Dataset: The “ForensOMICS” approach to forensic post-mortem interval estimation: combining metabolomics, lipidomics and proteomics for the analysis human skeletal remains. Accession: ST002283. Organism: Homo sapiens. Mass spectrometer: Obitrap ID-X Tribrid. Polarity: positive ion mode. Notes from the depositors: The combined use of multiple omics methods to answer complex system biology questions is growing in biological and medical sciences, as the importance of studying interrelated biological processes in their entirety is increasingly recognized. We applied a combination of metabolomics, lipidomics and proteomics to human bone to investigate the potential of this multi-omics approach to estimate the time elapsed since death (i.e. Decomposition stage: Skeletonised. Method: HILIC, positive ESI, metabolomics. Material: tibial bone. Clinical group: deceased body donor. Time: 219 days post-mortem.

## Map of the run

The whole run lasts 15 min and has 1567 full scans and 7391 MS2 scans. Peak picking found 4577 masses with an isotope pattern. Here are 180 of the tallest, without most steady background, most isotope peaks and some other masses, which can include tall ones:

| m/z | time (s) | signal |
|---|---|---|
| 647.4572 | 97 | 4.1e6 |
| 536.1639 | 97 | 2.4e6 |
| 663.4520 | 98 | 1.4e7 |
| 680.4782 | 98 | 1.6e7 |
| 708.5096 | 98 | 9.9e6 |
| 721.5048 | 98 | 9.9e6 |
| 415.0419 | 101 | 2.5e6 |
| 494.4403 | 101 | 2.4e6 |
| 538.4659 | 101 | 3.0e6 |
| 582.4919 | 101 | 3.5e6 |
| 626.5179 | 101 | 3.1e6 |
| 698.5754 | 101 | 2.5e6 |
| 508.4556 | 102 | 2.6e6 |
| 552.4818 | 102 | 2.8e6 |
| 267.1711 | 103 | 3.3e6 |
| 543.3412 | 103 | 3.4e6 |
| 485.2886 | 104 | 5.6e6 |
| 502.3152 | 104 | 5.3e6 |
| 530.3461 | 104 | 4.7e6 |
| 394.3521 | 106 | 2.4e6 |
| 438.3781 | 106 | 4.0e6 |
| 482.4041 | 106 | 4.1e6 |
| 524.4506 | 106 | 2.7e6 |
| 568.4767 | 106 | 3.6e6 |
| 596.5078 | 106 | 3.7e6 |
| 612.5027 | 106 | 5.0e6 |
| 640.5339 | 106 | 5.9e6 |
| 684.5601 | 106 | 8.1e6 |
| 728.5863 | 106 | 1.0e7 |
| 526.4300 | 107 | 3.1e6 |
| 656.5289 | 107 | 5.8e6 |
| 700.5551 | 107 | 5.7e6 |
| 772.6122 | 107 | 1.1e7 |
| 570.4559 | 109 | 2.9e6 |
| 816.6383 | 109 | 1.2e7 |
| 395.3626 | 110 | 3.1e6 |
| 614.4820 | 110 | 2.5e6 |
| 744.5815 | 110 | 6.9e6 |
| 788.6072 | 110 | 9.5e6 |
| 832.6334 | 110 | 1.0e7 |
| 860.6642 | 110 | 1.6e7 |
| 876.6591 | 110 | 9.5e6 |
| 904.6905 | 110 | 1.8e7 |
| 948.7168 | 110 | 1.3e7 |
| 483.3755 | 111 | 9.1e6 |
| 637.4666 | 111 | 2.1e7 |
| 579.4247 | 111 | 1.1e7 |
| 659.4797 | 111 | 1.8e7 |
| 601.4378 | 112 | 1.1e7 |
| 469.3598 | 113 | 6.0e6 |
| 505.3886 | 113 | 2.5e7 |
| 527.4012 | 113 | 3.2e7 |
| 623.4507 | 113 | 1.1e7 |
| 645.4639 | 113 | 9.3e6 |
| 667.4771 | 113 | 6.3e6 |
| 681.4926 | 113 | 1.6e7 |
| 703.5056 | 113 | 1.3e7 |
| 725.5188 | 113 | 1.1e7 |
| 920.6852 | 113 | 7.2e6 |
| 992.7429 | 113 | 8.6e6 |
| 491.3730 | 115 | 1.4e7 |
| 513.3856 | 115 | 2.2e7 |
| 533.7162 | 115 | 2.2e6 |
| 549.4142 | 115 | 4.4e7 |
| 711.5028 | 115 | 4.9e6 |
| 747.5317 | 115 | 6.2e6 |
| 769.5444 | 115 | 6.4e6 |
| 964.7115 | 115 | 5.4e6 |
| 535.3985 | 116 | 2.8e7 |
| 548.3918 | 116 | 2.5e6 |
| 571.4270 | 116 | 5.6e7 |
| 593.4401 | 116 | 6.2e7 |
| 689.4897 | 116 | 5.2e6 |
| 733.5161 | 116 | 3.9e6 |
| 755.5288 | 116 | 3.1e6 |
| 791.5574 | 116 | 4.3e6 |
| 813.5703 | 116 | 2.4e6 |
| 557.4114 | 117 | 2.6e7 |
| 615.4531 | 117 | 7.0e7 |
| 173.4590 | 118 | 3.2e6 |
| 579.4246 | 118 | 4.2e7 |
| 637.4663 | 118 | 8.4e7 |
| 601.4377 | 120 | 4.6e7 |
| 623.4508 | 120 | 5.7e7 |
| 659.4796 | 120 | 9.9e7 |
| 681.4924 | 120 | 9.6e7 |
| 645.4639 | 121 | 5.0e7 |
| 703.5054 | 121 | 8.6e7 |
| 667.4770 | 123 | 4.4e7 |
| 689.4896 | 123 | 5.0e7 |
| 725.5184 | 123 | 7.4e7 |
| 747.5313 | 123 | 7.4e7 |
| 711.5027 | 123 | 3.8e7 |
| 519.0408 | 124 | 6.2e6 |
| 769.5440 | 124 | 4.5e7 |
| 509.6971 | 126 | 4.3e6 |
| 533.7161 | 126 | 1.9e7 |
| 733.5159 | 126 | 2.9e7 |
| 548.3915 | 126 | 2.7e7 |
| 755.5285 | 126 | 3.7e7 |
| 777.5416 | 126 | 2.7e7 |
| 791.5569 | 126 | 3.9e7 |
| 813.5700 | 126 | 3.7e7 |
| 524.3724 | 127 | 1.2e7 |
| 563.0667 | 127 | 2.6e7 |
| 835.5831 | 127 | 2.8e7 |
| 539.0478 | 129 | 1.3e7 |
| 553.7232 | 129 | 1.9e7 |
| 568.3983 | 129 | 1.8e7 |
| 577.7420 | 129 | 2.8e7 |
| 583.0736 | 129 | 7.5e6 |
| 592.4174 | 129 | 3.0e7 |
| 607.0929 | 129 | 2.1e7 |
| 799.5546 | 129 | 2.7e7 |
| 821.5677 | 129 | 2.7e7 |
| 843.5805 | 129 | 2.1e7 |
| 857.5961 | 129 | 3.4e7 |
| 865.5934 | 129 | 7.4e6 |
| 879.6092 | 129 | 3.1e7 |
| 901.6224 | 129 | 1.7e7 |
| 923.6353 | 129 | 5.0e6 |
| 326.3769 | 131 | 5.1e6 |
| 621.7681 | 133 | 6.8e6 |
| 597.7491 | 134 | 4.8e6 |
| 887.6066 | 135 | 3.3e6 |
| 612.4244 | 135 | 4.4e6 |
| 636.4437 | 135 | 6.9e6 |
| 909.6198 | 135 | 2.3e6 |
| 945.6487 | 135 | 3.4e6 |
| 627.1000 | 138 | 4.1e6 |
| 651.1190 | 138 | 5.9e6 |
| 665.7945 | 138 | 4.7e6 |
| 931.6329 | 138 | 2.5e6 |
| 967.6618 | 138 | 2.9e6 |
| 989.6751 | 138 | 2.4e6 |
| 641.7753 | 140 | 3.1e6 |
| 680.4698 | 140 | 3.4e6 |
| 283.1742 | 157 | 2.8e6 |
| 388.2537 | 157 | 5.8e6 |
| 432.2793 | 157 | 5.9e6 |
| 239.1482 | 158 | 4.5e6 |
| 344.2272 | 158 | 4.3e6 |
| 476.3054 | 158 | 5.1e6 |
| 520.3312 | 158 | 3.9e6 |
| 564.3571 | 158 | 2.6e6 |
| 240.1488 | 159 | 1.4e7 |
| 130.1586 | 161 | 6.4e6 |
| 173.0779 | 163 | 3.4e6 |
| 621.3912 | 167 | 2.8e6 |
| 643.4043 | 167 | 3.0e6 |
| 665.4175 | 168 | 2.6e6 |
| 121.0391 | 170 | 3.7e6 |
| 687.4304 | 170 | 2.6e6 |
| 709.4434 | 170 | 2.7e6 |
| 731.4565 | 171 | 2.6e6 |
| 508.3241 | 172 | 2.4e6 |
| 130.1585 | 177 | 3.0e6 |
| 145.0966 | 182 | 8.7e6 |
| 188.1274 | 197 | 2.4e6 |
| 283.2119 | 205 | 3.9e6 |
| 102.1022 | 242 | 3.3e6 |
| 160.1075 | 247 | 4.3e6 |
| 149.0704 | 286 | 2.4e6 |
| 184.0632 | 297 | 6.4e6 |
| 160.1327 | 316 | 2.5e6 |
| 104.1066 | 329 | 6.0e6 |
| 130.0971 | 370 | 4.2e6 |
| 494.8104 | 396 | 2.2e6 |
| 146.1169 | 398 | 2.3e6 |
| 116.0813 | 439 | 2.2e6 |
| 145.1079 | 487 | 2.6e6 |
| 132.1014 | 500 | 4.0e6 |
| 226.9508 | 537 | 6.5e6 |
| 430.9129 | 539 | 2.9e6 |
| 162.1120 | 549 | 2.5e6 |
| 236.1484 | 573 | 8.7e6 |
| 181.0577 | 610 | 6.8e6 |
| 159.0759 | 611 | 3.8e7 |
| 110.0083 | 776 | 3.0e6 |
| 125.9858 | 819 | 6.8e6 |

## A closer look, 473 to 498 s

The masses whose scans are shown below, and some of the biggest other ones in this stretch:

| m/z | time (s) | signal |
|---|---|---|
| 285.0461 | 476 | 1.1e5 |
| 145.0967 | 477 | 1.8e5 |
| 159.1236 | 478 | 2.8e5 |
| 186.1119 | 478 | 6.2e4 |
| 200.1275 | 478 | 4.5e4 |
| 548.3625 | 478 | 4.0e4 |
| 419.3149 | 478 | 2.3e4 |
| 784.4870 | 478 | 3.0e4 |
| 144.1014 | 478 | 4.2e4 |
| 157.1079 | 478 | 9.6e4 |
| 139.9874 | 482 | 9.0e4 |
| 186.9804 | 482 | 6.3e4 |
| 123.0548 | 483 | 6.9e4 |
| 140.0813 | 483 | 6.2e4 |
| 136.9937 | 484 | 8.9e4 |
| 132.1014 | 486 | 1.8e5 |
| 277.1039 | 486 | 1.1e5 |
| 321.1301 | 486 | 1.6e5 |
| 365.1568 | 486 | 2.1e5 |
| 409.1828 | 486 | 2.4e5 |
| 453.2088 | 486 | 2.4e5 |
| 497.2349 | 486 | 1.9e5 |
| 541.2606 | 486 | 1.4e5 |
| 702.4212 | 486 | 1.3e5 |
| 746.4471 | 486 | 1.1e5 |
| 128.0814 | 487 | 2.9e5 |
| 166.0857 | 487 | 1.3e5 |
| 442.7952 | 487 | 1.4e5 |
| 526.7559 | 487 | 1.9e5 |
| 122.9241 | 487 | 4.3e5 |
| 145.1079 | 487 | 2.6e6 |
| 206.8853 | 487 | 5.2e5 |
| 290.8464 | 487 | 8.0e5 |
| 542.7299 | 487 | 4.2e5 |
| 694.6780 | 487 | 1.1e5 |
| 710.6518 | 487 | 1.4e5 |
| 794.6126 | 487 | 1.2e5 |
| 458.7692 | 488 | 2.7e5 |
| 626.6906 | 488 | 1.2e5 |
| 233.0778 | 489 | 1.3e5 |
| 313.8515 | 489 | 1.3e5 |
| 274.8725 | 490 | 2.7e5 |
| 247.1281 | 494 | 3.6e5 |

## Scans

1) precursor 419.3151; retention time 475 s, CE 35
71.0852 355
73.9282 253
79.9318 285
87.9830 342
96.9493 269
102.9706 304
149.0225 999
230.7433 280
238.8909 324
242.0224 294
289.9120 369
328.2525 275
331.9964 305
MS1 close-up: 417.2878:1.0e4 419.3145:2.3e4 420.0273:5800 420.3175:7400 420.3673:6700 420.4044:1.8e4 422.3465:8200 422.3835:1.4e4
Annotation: Ion formula probably C26H43O4+. A better scan would help confirm this. Much of the strong signal is not assigned to this ion.

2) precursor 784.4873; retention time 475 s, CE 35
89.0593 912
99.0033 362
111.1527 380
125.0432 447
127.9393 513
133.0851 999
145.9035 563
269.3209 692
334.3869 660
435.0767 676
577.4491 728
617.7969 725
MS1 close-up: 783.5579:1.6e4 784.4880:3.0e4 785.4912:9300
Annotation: Likely HO-PEG17-OH, OCCOCCOCCOCCOCCOCCOCCOCCOCCOCCOCCOCCOCCOCCOCCOCCOCCO (C34H70O18, [M+NH4]+). Much of the strong signal is not assigned to this ion.

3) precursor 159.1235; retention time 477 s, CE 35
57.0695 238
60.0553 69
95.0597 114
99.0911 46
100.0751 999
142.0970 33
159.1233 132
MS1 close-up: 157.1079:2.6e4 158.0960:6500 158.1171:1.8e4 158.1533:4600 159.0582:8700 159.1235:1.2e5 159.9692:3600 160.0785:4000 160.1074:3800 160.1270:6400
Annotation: C6H15N4O+; most likely C6H14N4O as [M+H]+. No structure assigned.
Fragment ions: 159.1233 C6H15N4O+ (precursor); 100.0751 C5H10NO+ loss of CH5N3; 99.0911 C5H11N2+ loss of CH4N2O; 95.0597 C5H7N2+; 57.0695 C4H9+

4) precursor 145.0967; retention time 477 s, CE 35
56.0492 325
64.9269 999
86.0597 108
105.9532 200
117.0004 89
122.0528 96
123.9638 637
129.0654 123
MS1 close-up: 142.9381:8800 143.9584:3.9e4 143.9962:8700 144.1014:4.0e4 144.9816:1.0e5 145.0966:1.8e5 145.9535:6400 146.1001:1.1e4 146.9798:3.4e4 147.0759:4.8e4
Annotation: Ion formula probably C6H13N2O2+. Much of the strong signal is not assigned to this ion.

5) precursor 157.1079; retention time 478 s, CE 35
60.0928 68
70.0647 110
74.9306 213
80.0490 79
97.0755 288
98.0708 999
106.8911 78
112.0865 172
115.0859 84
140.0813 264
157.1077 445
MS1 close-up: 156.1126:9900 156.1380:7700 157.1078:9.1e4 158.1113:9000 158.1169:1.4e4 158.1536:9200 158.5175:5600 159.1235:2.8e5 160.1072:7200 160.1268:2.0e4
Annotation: The ion is C6H13N4O+.
Candidates for C6H12N4O [M+H]+, with the chance of each: 3-(4,5-dihydro-1H-imidazol-2-ylamino)propanamide, NC(=O)CCNC1=NCCN1, p=0.15; NC(=O)CC1CCN=C(N)N1 (in silico), p=0.04; NC(=O)CCN1CCN=C1N (in silico), p=0.04; not listed, p=0.77
Fragment ions: 157.1077 C6H13N4O+ (precursor); 140.0813 C6H10N3O+ loss of NH3; 115.0859 C5H11N2O+ loss of CH2N2; 112.0865 C5H10N3+ loss of CH3NO; 98.0708 C4H8N3+ loss of C2H5NO; 97.0755 C5H9N2+ loss of CH4N2O; 80.0490 C5H6N+ loss of CH7N3O; 70.0647 C4H8N+ loss of C2H5N3O

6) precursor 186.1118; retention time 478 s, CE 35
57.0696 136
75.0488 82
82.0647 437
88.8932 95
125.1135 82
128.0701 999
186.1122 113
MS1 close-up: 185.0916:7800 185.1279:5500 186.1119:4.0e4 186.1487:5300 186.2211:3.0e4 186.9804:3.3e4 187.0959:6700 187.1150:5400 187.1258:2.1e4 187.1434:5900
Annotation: The ion is C9H16NO3+.
Fragment ions: 186.1122 C9H16NO3+ (precursor); 128.0701 C6H10NO2+ loss of C3H6O; 82.0647 C5H8N+; 57.0696 C4H9+

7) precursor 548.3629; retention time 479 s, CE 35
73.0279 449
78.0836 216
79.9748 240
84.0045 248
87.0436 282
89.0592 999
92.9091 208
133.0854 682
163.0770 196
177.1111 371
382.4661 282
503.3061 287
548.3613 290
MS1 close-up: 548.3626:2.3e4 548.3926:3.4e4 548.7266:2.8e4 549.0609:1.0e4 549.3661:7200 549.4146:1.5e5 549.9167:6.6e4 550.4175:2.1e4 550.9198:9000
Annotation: C24H54NO12+; most likely C24H50O12 as [M+NH4]+. No structure assigned. Class: Organooxygen compounds. The spectrum may be mixed.
Candidates for C24H50O12 [M+NH4]+, with the chance of each: OCCOCCOCCOCCOCCOCCCCOCCOCCOCCOCCOCCO (in silico), p=0.15; not listed, p=0.85
Fragment ions: 548.3613 C24H54NO12+ (precursor); 177.1111 C8H17O4+; 133.0854 C6H13O3+; 89.0592 C4H9O2+; 87.0436 C4H7O2+; 73.0279 C3H5O2+

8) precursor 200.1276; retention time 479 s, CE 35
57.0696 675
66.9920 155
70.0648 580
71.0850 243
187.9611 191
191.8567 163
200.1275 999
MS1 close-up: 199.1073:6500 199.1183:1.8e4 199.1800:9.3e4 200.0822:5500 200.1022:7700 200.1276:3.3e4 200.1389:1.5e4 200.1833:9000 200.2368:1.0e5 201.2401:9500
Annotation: The ion is C10H18NO3+. Class: Carboxylic acids and derivatives.
Fragment ions: 200.1275 C10H18NO3+ (precursor); 71.0850 C5H11+; 70.0648 C4H8N+; 57.0696 C4H9+

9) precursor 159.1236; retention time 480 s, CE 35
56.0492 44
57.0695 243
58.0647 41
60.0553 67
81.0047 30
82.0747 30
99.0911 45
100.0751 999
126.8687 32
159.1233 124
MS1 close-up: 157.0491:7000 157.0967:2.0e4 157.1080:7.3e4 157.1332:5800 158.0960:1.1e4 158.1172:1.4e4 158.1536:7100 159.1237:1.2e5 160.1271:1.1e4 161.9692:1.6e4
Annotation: C6H15N4O+; most likely C6H14N4O as [M+H]+. No structure assigned.
Fragment ions: 159.1233 C6H15N4O+ (precursor); 100.0751 C5H10NO+ loss of CH5N3; 99.0911 C5H11N2+ loss of CH4N2O; 58.0647 C3H8N+; 57.0695 C4H9+; 56.0492 C3H6N+

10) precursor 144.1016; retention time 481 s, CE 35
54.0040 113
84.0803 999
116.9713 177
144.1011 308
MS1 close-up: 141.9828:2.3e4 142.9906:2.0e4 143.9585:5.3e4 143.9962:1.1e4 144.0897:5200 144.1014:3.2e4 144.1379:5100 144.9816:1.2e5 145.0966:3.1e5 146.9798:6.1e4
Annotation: The ion is C7H14NO2+.
Fragment ions: 144.1011 C7H14NO2+ (precursor); 84.0803 C5H10N+ loss of C2H4O2

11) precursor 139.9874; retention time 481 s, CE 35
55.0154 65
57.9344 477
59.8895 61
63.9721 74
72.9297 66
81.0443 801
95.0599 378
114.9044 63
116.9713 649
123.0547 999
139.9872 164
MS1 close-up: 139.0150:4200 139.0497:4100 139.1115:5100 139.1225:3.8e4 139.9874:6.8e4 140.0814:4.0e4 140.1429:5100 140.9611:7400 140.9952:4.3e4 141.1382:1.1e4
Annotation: Likely inorganic or metal-containing ion. A better scan would help confirm this.

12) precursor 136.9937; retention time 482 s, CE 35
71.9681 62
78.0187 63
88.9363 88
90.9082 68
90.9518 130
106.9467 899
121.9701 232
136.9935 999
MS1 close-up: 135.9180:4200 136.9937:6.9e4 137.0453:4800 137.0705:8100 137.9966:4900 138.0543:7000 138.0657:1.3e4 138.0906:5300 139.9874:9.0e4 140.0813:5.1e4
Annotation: Likely inorganic or metal-containing ion.

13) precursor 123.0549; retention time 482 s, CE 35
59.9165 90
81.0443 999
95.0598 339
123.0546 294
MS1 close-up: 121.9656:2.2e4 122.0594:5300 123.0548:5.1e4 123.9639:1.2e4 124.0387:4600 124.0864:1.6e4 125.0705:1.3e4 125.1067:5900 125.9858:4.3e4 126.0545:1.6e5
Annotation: C6H7N2O+; most likely C6H6N2O as [M+H]+. No structure assigned.
Candidates, with the chance of each: 2-Acetylpyrazine, CC(=O)c1cnccn1 as [M+H]+, p=0.46; imidazole propionate, O=C(O)CCc1c[nH]cn1 as [M+H-H2O]+, p=0.14; 1-pyrazin-2-ylethenol, C=C(O)c1cnccn1 as [M+H]+, p=0.09; not listed, p=0.31
Fragment ions: 123.0546 C6H7N2O+ (precursor); 95.0598 C5H7N2+ loss of CO; 81.0443 C4H5N2+ loss of C2H2O

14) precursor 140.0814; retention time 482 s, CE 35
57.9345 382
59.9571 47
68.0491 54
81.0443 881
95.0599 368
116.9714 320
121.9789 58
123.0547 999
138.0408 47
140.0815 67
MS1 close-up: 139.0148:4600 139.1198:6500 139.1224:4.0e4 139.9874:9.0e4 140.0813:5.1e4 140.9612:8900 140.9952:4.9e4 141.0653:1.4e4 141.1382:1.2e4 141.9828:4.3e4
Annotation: C6H10N3O+; most likely C6H9N3O as [M+H]+. No structure assigned.
Candidates for C6H9N3O [M+H]+, with the chance of each: 3-(1H-imidazol-5-yl)propanamide, NC(=O)CCc1cnc[nH]1, p=0.10; not listed, p=0.90
Fragment ions: 140.0815 C6H10N3O+ (precursor); 123.0547 C6H7N2O+ loss of NH3; 95.0599 C5H7N2+ loss of CH3NO; 81.0443 C4H5N2+ loss of C2H5NO; 68.0491 C4H6N+ loss of C2H4N2O

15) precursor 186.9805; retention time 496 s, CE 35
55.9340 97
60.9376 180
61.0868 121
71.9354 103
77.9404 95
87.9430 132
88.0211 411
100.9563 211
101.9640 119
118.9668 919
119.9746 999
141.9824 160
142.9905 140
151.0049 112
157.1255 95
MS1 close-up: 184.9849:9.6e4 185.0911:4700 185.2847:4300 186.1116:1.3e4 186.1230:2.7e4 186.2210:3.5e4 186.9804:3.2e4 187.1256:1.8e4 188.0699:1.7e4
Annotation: Likely inorganic or metal-containing ion.

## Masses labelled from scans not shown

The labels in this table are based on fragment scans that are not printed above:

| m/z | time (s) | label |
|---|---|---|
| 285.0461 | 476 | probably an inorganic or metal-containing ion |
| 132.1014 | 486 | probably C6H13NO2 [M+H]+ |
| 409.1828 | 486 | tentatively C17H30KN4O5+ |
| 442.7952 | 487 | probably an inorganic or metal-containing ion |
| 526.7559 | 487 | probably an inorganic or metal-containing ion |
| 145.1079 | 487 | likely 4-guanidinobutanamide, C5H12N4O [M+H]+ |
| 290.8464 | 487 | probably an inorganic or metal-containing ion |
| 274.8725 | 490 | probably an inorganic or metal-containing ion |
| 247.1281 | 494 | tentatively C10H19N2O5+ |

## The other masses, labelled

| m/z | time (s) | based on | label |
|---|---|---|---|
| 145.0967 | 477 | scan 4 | tentatively C6H13N2O2+ (the spectrum may be mixed) |
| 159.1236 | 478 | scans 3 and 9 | probably C6H14N4O [M+H]+ |
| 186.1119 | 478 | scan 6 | C9H16NO3+ |
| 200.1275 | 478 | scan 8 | C10H18NO3+ |
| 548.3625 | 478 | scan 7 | probably C24H50O12 [M+NH4]+ (the spectrum may be mixed) |
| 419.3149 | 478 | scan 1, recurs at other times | tentatively C26H43O4+ (the spectrum may be mixed) (perhaps background, or a peak's tail) |
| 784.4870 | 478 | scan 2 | likely HO-PEG17-OH, C34H70O18 [M+NH4]+ (the spectrum may be mixed), usually a lab contaminant |
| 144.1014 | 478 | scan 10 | C7H14NO2+ |
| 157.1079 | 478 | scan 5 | C6H13N4O+ |
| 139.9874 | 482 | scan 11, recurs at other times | probably an inorganic or metal-containing ion (perhaps background, or a peak's tail) |
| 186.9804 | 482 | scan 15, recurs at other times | probably an inorganic or metal-containing ion (perhaps background, or a peak's tail) |
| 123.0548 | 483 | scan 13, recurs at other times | probably C6H6N2O [M+H]+ (perhaps background, or a peak's tail) |
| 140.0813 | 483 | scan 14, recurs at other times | probably C6H9N3O [M+H]+ (perhaps background, or a peak's tail) |
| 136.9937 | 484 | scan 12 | probably an inorganic or metal-containing ion |
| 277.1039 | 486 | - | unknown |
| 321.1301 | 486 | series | likely a PEG-type polymer or detergent, in a series with steps of C2H4O |
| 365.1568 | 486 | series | likely a PEG-type polymer or detergent, in a series with steps of C2H4O |
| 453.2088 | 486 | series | likely a PEG-type polymer or detergent, in a series with steps of C2H4O |
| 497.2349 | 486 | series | likely a PEG-type polymer or detergent, in a series with steps of C2H4O |
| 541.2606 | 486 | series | likely a PEG-type polymer or detergent, in a series with steps of C2H4O |
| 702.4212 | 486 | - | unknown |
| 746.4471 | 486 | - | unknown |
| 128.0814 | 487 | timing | probably [M+H-NH3]+ of the molecule that gives 145.1079 (likely 4-guanidinobutanamide) |
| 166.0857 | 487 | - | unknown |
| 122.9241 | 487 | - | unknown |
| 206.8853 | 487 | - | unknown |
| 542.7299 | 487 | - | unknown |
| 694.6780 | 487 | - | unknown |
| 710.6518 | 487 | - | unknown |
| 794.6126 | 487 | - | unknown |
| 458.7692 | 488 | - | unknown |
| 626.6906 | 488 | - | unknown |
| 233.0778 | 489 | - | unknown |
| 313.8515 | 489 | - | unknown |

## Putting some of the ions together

- At 487 s, 2 masses probably come from one molecule, likely 4-guanidinobutanamide (C5H12N4O): 145.1079 [M+H]+ and 128.0814 [M+H-NH3]+.